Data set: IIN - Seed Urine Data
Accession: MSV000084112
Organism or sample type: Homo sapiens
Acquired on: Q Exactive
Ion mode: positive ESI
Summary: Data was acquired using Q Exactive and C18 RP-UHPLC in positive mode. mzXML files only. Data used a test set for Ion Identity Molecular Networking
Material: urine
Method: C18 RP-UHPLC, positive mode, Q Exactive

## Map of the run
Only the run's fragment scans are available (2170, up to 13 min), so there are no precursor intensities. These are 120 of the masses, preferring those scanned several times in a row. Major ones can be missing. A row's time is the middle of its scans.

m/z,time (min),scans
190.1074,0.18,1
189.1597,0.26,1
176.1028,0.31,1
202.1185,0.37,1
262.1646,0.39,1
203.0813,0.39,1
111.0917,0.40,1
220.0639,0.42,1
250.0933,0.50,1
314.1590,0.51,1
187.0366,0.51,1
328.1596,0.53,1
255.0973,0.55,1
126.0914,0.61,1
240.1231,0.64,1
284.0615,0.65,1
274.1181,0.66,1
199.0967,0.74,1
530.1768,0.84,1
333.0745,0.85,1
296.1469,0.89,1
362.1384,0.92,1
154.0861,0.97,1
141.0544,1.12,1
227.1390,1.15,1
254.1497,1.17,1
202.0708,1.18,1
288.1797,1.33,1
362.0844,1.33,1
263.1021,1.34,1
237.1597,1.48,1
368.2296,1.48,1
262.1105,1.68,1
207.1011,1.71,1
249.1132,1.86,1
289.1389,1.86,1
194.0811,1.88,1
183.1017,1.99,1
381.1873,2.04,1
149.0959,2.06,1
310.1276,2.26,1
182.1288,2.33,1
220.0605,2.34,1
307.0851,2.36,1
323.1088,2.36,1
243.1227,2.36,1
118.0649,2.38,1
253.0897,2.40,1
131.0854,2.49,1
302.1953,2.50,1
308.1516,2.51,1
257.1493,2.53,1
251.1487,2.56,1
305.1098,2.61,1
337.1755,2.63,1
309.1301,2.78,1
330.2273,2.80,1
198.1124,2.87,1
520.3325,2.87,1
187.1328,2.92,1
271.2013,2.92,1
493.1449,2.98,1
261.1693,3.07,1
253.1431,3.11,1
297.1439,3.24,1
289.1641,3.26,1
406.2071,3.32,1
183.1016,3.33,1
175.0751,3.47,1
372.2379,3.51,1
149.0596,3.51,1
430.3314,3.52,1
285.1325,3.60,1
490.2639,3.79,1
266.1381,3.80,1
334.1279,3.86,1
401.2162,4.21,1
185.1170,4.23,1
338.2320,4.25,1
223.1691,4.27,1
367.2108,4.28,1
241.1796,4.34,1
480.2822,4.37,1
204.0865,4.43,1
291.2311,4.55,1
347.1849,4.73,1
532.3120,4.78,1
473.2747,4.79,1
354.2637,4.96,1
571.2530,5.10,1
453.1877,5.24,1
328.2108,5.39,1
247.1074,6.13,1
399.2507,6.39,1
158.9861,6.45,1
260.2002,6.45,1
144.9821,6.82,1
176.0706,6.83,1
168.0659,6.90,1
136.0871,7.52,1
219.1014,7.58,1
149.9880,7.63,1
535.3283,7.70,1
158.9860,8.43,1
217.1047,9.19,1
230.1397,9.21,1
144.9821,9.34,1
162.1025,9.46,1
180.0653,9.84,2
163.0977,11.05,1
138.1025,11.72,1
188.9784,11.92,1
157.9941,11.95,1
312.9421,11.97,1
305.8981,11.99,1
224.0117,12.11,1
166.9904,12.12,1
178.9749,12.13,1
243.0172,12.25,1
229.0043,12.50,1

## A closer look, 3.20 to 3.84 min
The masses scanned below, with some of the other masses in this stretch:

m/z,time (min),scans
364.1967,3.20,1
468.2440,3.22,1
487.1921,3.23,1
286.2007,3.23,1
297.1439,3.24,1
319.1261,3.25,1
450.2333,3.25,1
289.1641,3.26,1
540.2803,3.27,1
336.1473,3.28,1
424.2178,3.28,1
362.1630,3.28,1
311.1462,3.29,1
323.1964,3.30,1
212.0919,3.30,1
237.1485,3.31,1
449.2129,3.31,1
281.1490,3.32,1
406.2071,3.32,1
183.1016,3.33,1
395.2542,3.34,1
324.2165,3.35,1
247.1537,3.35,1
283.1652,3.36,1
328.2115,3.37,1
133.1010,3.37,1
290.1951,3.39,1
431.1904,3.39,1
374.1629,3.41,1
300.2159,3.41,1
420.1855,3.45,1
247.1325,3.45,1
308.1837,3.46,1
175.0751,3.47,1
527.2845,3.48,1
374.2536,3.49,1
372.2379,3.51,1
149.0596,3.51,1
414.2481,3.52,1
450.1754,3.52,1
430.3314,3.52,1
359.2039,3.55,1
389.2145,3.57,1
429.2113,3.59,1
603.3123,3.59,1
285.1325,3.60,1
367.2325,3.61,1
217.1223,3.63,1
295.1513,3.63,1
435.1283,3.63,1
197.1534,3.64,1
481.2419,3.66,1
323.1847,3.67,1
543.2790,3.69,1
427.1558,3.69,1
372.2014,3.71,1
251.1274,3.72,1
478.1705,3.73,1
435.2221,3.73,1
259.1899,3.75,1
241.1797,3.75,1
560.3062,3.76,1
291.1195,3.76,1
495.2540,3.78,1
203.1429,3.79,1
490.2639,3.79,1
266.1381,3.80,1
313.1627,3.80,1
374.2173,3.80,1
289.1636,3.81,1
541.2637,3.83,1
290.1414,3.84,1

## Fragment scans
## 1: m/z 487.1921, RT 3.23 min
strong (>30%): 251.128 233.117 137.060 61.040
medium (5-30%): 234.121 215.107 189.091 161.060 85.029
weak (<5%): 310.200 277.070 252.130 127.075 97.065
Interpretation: Formula candidates: C21H31N2O11+ 0.48. Fragments with one fitting formula: 85.029 C4H5O2+.

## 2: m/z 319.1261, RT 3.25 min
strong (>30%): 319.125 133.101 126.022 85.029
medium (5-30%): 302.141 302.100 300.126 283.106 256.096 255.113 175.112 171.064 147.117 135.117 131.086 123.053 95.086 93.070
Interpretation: Likely formula C14H20N2O5 ([M+Na]+, ion C14H20N2NaO5+).
Peak formulas, by exact mass:
319.125 C14H20N2NaO5+ precursor
302.100 C14H17NNaO5+ (NH3 lost)
256.096 C13H15NNaO3+ (CH5NO2 lost)
175.112 C12H15O+
147.117 C11H15+
135.117 C10H15+
133.101 C10H13+
131.086 C10H11+
123.053 C4H8N2NaO+
95.086 C7H11+
93.070 C7H9+
85.029 C4H5O2+

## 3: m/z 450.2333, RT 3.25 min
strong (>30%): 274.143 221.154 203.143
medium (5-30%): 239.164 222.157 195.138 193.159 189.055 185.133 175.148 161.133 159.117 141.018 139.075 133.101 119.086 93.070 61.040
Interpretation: Ion formula probably C20H36NO10+.
Peak formulas, by exact mass:
239.164 C14H23O3+
221.154 C14H21O2+
203.143 C14H19O+
195.138 C12H19O2+
193.159 C13H21O+
189.055 C11H9O3+
185.133 C14H17+
175.148 C13H19+
161.133 C12H17+
159.117 C12H15+
141.018 C6H5O4+
139.075 C8H11O2+
133.101 C10H13+
119.086 C9H11+
93.070 C7H9+

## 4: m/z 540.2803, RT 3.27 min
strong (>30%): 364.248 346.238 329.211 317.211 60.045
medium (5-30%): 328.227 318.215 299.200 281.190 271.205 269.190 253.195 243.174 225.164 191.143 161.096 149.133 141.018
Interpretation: Ion formula probably C27H42NO10+.
Peak formulas, by exact mass:
364.248 C21H34NO4+
346.238 C21H32NO3+
329.211 C21H29O3+
328.227 C21H30NO2+
317.211 C20H29O3+
299.200 C20H27O2+
281.190 C20H25O+
271.205 C19H27O+
269.190 C19H25O+
253.195 C19H25+
243.174 C17H23O+
225.164 C17H21+
191.143 C13H19O+
161.096 C11H13O+
149.133 C11H17+
141.018 C6H5O4+
60.045 C2H6NO+

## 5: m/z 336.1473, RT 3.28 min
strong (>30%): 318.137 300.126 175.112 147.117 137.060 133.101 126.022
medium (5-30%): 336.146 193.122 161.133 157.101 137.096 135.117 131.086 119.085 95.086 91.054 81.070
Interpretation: Likely formula C14H25NO6S ([M+H]+, ion C14H26NO6S+). This scan alone may not settle the call.
Peak formulas, by exact mass:
336.146 C14H26NO6S+ precursor
318.137 C14H24NO5S+ (H2O lost)
300.126 C14H22NO4S+ (2 H2O lost)
193.122 C12H17O2+
175.112 C12H15O+
161.133 C12H17+
157.101 C12H13+
147.117 C11H15+
137.096 C9H13O+
137.060 C8H9O2+
135.117 C10H15+
133.101 C10H13+
131.086 C10H11+
126.022 C2H8NO3S+
119.085 C9H11+
95.086 C7H11+
91.054 C7H7+
81.070 C6H9+
Possible structures for C14H25NO6S [M+H]+ (probability):
0.21 CCCCCC(O)C(CC(=O)O)SCC(NC(C)=O)C(=O)O
0.79 other

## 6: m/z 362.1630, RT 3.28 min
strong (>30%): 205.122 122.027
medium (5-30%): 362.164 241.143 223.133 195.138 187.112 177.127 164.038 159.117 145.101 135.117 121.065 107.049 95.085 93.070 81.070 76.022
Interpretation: Likely formula C16H27NO6S ([M+H]+, ion C16H28NO6S+). Likely class: Carboxylic acids and derivatives.
Peak formulas, by exact mass:
362.164 C16H28NO6S+ precursor
241.143 C13H21O4+
223.133 C13H19O3+
205.122 C13H17O2+
195.138 C12H19O2+
187.112 C13H15O+
177.127 C12H17O+
164.038 C5H10NO3S+
159.117 C12H15+
145.101 C11H13+
135.117 C10H15+
122.027 C3H8NO2S+
121.065 C8H9O+
107.049 C7H7O+
95.085 C7H11+
93.070 C7H9+
81.070 C6H9+
76.022 C2H6NS+

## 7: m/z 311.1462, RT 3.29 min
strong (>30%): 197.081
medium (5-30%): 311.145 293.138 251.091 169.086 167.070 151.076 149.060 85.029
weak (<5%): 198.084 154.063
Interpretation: Likely formula C14H24O6 ([M+Na]+, ion C14H24NaO6+). Another ion of the same compound would help confirm this.
Peak formulas, by exact mass:
311.145 C14H24NaO6+ precursor
197.081 C10H13O4+
169.086 C9H13O3+
167.070 C9H11O3+
151.076 C9H11O2+
149.060 C9H9O2+
85.029 C4H5O2+

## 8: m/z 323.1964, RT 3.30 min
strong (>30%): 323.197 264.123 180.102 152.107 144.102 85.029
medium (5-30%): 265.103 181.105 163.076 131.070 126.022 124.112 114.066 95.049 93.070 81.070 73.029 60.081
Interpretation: Likely formula C17H26N2O4 ([M+H]+, ion C17H27N2O4+).
Peak formulas, by exact mass:
323.197 C17H27N2O4+ precursor
264.123 C14H18NO4+ (C3H9N lost)
180.102 C10H14NO2+
163.076 C10H11O2+
152.107 C9H14NO+
144.102 C7H14NO2+
131.070 C6H11O3+
124.112 C8H14N+
95.049 C6H7O+
93.070 C7H9+
85.029 C4H5O2+
81.070 C6H9+
73.029 C3H5O2+
60.081 C3H10N+
Possible structures for C17H26N2O4 [M+H]+ (probability):
0.17 CCCCc1ccc(C(=O)OC(CC(=O)[O-])C[N+](C)(C)C)nc1 (in silico)
0.83 other

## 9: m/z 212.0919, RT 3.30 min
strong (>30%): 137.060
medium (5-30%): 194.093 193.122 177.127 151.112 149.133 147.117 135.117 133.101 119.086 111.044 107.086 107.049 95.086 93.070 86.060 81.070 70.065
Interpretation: Likely formula C10H13NO4 ([M+H]+, ion C10H14NO4+).
Peak formulas, by exact mass:
137.060 C8H9O2+ (C2H5NO2 lost)
119.086 C9H11+ (CH3NO4 lost)
111.044 C6H7O2+
107.086 C8H11+
107.049 C7H7O+
95.086 C7H11+
93.070 C7H9+
86.060 C4H8NO+
81.070 C6H9+
70.065 C4H8N+
Possible structures for C10H13NO4 [M+H]+ (probability):
0.13 2-[(4-hydroxy-3-methoxyphenyl)methylamino]acetic acid, COc1cc(CNCC(=O)O)ccc1O
0.87 other

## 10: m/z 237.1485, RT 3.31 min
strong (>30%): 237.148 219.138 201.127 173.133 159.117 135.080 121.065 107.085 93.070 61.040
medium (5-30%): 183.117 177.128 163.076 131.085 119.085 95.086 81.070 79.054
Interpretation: The ion is C14H21O3+.
Peak formulas, by exact mass:
237.148 C14H21O3+ precursor
219.138 C14H19O2+ (H2O lost)
201.127 C14H17O+ (2 H2O lost)
183.117 C14H15+ (3 H2O lost)
177.128 C12H17O+ (C2H4O2 lost)
173.133 C13H17+ (CH2O2 + H2O lost)
163.076 C10H11O2+ (C4H10O lost)
159.117 C12H15+ (C2H6O3 lost)
135.080 C9H11O+
131.085 C10H11+
121.065 C8H9O+
119.085 C9H11+
107.085 C8H11+
95.086 C7H11+
93.070 C7H9+
81.070 C6H9+
79.054 C6H7+

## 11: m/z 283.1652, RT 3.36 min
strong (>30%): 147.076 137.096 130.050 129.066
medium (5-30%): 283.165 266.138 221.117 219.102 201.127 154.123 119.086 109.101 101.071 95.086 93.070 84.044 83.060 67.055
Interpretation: The ion is C14H23N2O4+. Likely class: Carboxylic acids and derivatives.
Peak formulas, by exact mass:
283.165 C14H23N2O4+ precursor
266.138 C14H20NO4+ (NH3 lost)
221.117 C13H17O3+ (CH6N2O lost)
219.102 C13H15O3+
154.123 C9H16NO+
147.076 C5H11N2O3+
137.096 C9H13O+
130.050 C5H8NO3+
129.066 C5H9N2O2+
119.086 C9H11+
109.101 C8H13+
101.071 C4H9N2O+
95.086 C7H11+
93.070 C7H9+
84.044 C4H6NO+
83.060 C4H7N2+
67.055 C5H7+

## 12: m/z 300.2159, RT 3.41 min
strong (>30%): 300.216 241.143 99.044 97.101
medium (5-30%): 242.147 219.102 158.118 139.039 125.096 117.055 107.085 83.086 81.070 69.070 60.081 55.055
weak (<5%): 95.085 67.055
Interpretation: Formula candidates: C16H30NO4+ 0.61. If C16H30NO4+: assigned ions: 241.143 C13H21O4+, 158.118 C8H16NO2+, 139.039 C7H7O3+, 125.096 C8H13O+, 117.055 C5H9O3+, 107.085 C8H11+, 99.044 C5H7O2+, 97.101 C7H13+, 95.085 C7H11+, 83.086 C6H11+, 81.070 C6H9+, 69.070 C5H9+, 67.055 C5H7+, 60.081 C3H10N+, 55.055 C4H7+. Losses from the precursor: C3H9N to 241.143.

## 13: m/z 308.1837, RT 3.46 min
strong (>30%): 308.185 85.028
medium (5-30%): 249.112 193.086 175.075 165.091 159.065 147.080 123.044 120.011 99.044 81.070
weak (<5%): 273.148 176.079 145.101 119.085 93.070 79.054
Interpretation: The ion is C17H26NO4+.
Peak formulas, by exact mass:
308.185 C17H26NO4+ precursor
249.112 C14H17O4+ (C3H9N lost)
193.086 C11H13O3+
175.075 C11H11O2+
165.091 C10H13O2+
159.065 C7H11O4+
147.080 C10H11O+
123.044 C7H7O2+
119.085 C9H11+
99.044 C5H7O2+
85.028 C4H5O2+
81.070 C6H9+
79.054 C6H7+

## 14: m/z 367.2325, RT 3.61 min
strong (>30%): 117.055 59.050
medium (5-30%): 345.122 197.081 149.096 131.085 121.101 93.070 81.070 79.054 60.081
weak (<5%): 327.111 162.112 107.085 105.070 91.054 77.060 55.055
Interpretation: Ion formula probably C17H35O8+.
Peak formulas, by exact mass:
197.081 C10H13O4+
149.096 C10H13O+
131.085 C10H11+
121.101 C9H13+
117.055 C5H9O3+
107.085 C8H11+
105.070 C8H9+
93.070 C7H9+
91.054 C7H7+
81.070 C6H9+
79.054 C6H7+
77.060 C3H9O2+
59.050 C3H7O+
55.055 C4H7+

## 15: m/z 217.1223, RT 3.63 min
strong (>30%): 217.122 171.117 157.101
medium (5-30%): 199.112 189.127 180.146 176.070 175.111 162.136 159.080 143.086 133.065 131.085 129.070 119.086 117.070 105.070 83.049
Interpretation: The ion is C14H17O2+.
Peak formulas, by exact mass:
217.122 C14H17O2+ precursor
199.112 C14H15O+ (H2O lost)
189.127 C13H17O+ (CO lost)
175.111 C12H15O+ (C2H2O lost)
171.117 C13H15+ (CH2O2 lost)
159.080 C11H11O+ (C3H6O lost)
157.101 C12H13+ (C2H4O2 lost)
143.086 C11H11+ (C3H6O2 lost)
133.065 C9H9O+ (C5H8O lost)
131.085 C10H11+ (C4H6O2 lost)
129.070 C10H9+ (C4H8O2 lost)
119.086 C9H11+ (C5H6O2 lost)
117.070 C9H9+
105.070 C8H9+
83.049 C5H7O+

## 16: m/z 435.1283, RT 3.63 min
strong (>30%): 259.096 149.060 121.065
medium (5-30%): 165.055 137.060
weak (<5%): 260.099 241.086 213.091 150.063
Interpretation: Likely formula C21H22O10 ([M+H]+, ion C21H23O10+).
Peak formulas, by exact mass:
259.096 C15H15O4+
241.086 C15H13O3+
213.091 C14H13O2+
165.055 C9H9O3+
149.060 C9H9O2+
137.060 C8H9O2+
121.065 C8H9O+
Possible structures for C21H22O10 [M+H]+ (probability):
0.23 CC(C(=O)c1ccc(OC2OC(C(=O)O)C(O)C(O)C2O)cc1O)c1ccc(O)cc1
0.77 other

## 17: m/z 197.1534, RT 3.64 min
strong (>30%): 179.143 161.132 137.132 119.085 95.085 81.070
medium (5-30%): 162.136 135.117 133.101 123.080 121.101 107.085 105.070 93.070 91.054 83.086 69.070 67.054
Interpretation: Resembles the [M+H-H2O]+ spectrum of 10-Hydroxydecanoic acid (O=C(O)CCCCCCCCCO, m/z 171.1380); the precursor differs by +C2H2. That gives C12H21O2+. Most simply C2H2 more (two carbons and a double bond), position undetermined. The scaffold is a hypothesis.
Peak formulas, by exact mass:
179.143 C12H19O+ (H2O lost)
161.132 C12H17+ (2 H2O lost)
137.132 C10H17+ (C2H4O2 lost)
135.117 C10H15+ (C2H6O2 lost)
133.101 C10H13+
123.080 C8H11O+ (C4H10O lost)
121.101 C9H13+ (C3H8O2 lost)
119.085 C9H11+
107.085 C8H11+ (C4H10O2 lost)
105.070 C8H9+
95.085 C7H11+
93.070 C7H9+
91.054 C7H7+
83.086 C6H11+
81.070 C6H9+
69.070 C5H9+
67.054 C5H7+

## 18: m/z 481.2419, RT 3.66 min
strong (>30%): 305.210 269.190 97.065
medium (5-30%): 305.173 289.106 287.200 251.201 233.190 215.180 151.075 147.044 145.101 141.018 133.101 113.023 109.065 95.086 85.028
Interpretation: Likely formula C25H36O9 ([M+H]+, ion C25H37O9+). Likely class: Steroids and steroid derivatives.
Peak formulas, by exact mass:
305.210 C19H29O3+
289.106 C16H17O5+
287.200 C19H27O2+
269.190 C19H25O+
251.201 C16H27O2+
233.190 C16H25O+
215.180 C16H23+
151.075 C9H11O2+
147.044 C9H7O2+
145.101 C11H13+
141.018 C6H5O4+
133.101 C10H13+
113.023 C5H5O3+
109.065 C7H9O+
97.065 C6H9O+
95.086 C7H11+
85.028 C4H5O2+

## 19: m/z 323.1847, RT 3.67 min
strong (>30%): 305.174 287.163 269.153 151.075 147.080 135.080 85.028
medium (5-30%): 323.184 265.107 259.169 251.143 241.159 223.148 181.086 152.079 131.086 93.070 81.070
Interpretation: Likely formula C18H26O5 ([M+H]+, ion C18H27O5+).
Peak formulas, by exact mass:
323.184 C18H27O5+ precursor
305.174 C18H25O4+ (H2O lost)
287.163 C18H23O3+ (2 H2O lost)
269.153 C18H21O2+ (3 H2O lost)
265.107 C14H17O5+ (C4H10 lost)
259.169 C17H23O2+ (CH2O2 + H2O lost)
251.143 C18H19O+
241.159 C17H21O+
223.148 C17H19+
181.086 C10H13O3+
151.075 C9H11O2+
147.080 C10H11O+
135.080 C9H11O+
131.086 C10H11+
93.070 C7H9+
85.028 C4H5O2+
81.070 C6H9+

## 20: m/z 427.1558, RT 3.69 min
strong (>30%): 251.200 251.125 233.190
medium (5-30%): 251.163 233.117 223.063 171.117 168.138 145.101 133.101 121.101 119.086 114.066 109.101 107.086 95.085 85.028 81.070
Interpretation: Ion formula probably C18H28NaO10+. Another ion of the same compound would help confirm this.
Peak formulas, by exact mass:
251.125 C12H20NaO4+
233.117 C14H17O3+
171.117 C13H15+
145.101 C11H13+
133.101 C10H13+
121.101 C9H13+
119.086 C9H11+
109.101 C8H13+
107.086 C8H11+
95.085 C7H11+
85.028 C4H5O2+
81.070 C6H9+

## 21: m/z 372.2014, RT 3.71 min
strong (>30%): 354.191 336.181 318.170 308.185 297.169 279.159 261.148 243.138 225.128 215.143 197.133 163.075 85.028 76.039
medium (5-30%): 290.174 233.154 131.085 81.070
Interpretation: Likely formula C18H29NO7 ([M+H]+, ion C18H30NO7+).
Peak formulas, by exact mass:
354.191 C18H28NO6+ (H2O lost)
336.181 C18H26NO5+ (2 H2O lost)
318.170 C18H24NO4+ (3 H2O lost)
308.185 C17H26NO4+ (CH2O2 + H2O lost)
297.169 C16H25O5+ (C2H5NO2 lost)
290.174 C17H24NO3+
279.159 C16H23O4+ (C2H7NO3 lost)
261.148 C16H21O3+
243.138 C16H19O2+
233.154 C15H21O2+
225.128 C16H17O+
215.143 C15H19O+
197.133 C15H17+
163.075 C10H11O2+
131.085 C10H11+
85.028 C4H5O2+
81.070 C6H9+
76.039 C2H6NO2+

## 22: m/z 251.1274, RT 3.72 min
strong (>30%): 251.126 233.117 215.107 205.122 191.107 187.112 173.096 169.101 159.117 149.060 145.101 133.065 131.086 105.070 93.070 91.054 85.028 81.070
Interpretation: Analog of Burrodin (C=C1C(=O)OC2CC(C)C3C(O)CC(=O)C3(C)CC12); mass difference -14.0157, -CH2. So [M+H]+ of C14H18O4. The link is tentative.
Peak formulas, by exact mass:
251.126 C14H19O4+ precursor
233.117 C14H17O3+ (H2O lost)
215.107 C14H15O2+ (2 H2O lost)
205.122 C13H17O2+ (CH2O2 lost)
191.107 C12H15O2+ (C2H4O2 lost)
187.112 C13H15O+ (CH2O2 + H2O lost)
173.096 C12H13O+ (C2H6O3 lost)
169.101 C13H13+
159.117 C12H15+ (C2H4O4 lost)
145.101 C11H13+
131.086 C10H11+
105.070 C8H9+
93.070 C7H9+
91.054 C7H7+
81.070 C6H9+

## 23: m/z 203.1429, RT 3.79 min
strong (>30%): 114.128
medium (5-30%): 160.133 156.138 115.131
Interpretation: The ion is C14H19O+. This scan alone may not settle the call. Much of the strong signal is not assigned to this ion.

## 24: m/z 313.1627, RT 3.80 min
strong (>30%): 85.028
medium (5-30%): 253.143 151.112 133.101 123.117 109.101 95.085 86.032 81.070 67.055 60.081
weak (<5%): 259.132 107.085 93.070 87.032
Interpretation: Ion formula probably C16H25O6+. Another ion of the same compound would help confirm this.
Peak formulas, by exact mass:
253.143 C14H21O4+ (C2H4O2 lost)
151.112 C10H15O+
133.101 C10H13+
123.117 C9H15+
109.101 C8H13+
95.085 C7H11+
85.028 C4H5O2+
81.070 C6H9+
67.055 C5H7+

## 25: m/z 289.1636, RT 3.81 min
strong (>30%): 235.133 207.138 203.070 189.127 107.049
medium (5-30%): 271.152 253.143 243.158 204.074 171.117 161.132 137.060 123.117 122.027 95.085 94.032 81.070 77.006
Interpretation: The ion is C14H25O6+. Another ion of the same compound would help confirm this.
Peak formulas, by exact mass:
253.143 C14H21O4+ (2 H2O lost)
243.158 C13H23O4+ (CH2O2 lost)
235.133 C14H19O3+ (3 H2O lost)
207.138 C13H19O2+
189.127 C13H17O+
171.117 C13H15+
161.132 C12H17+
137.060 C8H9O2+
123.117 C9H15+
107.049 C7H7O+
95.085 C7H11+
81.070 C6H9+

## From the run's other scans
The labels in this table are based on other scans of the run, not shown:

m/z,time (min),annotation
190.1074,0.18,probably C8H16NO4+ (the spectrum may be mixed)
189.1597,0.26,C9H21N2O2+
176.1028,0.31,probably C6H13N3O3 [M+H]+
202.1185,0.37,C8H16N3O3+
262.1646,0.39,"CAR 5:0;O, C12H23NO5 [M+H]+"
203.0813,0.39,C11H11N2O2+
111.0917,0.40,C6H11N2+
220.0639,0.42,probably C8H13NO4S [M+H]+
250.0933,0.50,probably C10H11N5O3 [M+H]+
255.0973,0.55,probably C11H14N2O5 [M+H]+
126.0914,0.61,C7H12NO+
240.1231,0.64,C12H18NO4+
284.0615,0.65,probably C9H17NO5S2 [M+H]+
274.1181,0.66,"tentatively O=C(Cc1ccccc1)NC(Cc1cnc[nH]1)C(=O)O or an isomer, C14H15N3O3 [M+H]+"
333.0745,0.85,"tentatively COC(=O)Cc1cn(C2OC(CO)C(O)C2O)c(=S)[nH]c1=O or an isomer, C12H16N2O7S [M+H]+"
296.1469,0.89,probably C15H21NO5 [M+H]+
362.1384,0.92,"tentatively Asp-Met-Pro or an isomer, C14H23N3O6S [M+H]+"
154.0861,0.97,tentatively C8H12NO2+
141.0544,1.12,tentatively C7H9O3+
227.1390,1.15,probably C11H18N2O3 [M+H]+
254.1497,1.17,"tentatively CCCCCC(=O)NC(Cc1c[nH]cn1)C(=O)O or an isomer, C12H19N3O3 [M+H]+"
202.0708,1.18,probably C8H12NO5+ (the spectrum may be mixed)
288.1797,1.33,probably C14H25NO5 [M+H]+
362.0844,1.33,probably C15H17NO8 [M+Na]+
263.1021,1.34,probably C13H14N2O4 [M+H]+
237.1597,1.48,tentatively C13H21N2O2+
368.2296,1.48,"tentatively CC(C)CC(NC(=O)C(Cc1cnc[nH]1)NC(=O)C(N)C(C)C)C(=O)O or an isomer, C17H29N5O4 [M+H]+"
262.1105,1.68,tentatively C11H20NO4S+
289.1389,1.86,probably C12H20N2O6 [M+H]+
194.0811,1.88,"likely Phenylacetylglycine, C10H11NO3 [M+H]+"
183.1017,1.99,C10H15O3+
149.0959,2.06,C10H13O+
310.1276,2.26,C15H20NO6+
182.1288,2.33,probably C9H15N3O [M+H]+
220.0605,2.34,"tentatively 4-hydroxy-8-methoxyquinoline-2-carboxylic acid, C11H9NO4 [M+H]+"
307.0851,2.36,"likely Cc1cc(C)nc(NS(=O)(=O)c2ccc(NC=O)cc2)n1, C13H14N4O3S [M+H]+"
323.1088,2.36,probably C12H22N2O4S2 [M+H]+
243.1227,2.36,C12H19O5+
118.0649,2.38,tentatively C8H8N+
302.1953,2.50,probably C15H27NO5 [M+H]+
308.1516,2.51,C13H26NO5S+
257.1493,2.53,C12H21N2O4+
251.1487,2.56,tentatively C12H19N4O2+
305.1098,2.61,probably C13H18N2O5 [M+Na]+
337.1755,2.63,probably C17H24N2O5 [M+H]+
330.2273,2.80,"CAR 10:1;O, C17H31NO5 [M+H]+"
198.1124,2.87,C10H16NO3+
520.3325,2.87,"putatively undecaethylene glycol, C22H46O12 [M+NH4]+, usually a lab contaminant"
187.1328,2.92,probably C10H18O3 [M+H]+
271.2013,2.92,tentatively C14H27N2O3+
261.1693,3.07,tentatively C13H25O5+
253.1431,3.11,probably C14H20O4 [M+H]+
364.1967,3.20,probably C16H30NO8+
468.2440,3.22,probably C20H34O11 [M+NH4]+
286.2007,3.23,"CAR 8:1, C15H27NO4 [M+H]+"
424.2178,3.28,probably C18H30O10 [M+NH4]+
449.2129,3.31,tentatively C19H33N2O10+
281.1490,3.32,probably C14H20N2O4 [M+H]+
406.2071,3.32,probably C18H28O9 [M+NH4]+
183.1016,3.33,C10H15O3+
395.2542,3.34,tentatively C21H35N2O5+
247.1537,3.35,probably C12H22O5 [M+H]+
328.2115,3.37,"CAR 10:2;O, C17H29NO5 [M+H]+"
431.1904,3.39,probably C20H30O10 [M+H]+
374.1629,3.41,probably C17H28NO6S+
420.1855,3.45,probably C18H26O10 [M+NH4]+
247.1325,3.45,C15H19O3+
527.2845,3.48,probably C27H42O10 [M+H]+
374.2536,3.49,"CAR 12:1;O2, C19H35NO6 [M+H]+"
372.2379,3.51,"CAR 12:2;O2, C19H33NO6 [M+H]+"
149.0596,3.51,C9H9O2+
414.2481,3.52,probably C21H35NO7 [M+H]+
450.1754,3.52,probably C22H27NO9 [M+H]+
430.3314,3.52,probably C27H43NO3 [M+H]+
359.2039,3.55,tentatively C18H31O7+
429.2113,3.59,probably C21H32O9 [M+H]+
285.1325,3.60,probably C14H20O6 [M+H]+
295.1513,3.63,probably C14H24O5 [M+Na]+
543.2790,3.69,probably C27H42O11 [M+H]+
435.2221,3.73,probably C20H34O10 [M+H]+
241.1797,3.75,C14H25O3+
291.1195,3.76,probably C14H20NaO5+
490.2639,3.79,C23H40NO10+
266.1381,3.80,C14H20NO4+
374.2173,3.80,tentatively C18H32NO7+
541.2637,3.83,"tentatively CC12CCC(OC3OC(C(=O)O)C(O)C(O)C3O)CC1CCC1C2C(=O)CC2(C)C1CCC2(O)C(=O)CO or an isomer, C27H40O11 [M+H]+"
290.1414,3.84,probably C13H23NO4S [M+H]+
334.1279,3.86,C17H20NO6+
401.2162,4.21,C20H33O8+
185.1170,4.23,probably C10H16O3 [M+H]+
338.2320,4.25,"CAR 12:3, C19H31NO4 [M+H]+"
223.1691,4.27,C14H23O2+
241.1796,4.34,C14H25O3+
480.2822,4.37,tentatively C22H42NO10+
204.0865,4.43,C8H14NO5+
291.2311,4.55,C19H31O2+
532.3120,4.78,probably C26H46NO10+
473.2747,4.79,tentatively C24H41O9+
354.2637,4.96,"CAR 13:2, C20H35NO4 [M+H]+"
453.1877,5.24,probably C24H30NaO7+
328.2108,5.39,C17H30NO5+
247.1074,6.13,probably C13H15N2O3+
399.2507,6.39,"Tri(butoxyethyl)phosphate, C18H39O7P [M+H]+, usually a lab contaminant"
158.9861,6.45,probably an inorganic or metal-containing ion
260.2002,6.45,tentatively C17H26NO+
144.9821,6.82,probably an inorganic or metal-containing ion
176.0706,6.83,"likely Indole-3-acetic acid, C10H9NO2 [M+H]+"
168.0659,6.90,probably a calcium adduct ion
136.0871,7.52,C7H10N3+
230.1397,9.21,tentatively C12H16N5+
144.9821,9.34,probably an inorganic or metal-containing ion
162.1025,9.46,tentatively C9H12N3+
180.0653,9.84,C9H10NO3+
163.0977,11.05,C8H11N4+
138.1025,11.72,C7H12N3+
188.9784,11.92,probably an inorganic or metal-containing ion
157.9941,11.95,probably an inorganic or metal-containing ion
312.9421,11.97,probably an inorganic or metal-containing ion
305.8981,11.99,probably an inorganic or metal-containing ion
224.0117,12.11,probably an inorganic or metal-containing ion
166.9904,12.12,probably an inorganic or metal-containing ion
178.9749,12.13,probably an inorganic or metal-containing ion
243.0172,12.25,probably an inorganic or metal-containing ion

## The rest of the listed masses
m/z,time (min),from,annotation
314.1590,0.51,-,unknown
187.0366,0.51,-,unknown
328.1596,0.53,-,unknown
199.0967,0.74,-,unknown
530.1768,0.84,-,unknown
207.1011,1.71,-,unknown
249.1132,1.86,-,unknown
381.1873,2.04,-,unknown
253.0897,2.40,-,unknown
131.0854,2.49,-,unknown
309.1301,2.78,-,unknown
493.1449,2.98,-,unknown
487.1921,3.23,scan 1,unknown
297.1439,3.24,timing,probably [M+H]+ of the molecule that gives 319.1261 (C14H20N2O5)
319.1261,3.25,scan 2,probably C14H20N2O5 [M+Na]+
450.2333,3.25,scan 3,tentatively C20H36NO10+
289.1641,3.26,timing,probably [M+H]+ of the molecule that gives 311.1462 (C14H24O6)
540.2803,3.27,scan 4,tentatively C27H42NO10+
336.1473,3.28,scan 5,probably C14H25NO6S [M+H]+
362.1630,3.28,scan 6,probably C16H27NO6S [M+H]+
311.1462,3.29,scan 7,probably C14H24O6 [M+Na]+
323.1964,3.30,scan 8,probably C17H26N2O4 [M+H]+
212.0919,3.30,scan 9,probably C10H13NO4 [M+H]+
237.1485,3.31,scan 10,C14H21O3+
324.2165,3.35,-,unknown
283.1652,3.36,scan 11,C14H23N2O4+
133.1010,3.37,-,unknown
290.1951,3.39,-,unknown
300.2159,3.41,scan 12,unknown
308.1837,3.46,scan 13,C17H26NO4+
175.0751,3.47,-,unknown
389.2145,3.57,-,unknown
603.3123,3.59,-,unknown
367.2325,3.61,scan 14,tentatively C17H35O8+
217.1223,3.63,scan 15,C14H17O2+
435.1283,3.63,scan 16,probably C21H22O10 [M+H]+
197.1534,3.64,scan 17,C12H21O2+
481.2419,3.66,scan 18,probably C25H36O9 [M+H]+
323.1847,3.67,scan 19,probably C18H26O5 [M+H]+
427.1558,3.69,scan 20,tentatively C18H28NaO10+
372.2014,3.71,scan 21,probably C18H29NO7 [M+H]+
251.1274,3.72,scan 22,probably C14H18O4 [M+H]+
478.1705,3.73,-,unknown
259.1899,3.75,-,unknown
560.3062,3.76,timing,probably [M+NH4]+ of the molecule that gives 543.2790 (C27H42O11)
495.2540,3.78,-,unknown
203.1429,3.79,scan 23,probably C14H19O+ (the spectrum may be mixed)
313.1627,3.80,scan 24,tentatively C16H25O6+
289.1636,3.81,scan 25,probably C14H25O6+
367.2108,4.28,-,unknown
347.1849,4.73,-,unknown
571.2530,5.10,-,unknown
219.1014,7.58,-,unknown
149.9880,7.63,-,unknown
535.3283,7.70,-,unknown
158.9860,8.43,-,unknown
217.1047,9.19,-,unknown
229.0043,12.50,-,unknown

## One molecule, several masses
- At 3.25 min, 2 masses probably come from one molecule, C14H20N2O5: 319.1261 [M+Na]+ and 297.1439 [M+H]+.
- At 3.29 min, 2 masses probably come from one molecule, C14H24O6: 311.1462 [M+Na]+ and 289.1641 [M+H]+.
- At 3.69 min, 2 masses probably come from one molecule, C27H42O11: 543.2790 [M+H]+ and 560.3062 [M+NH4]+.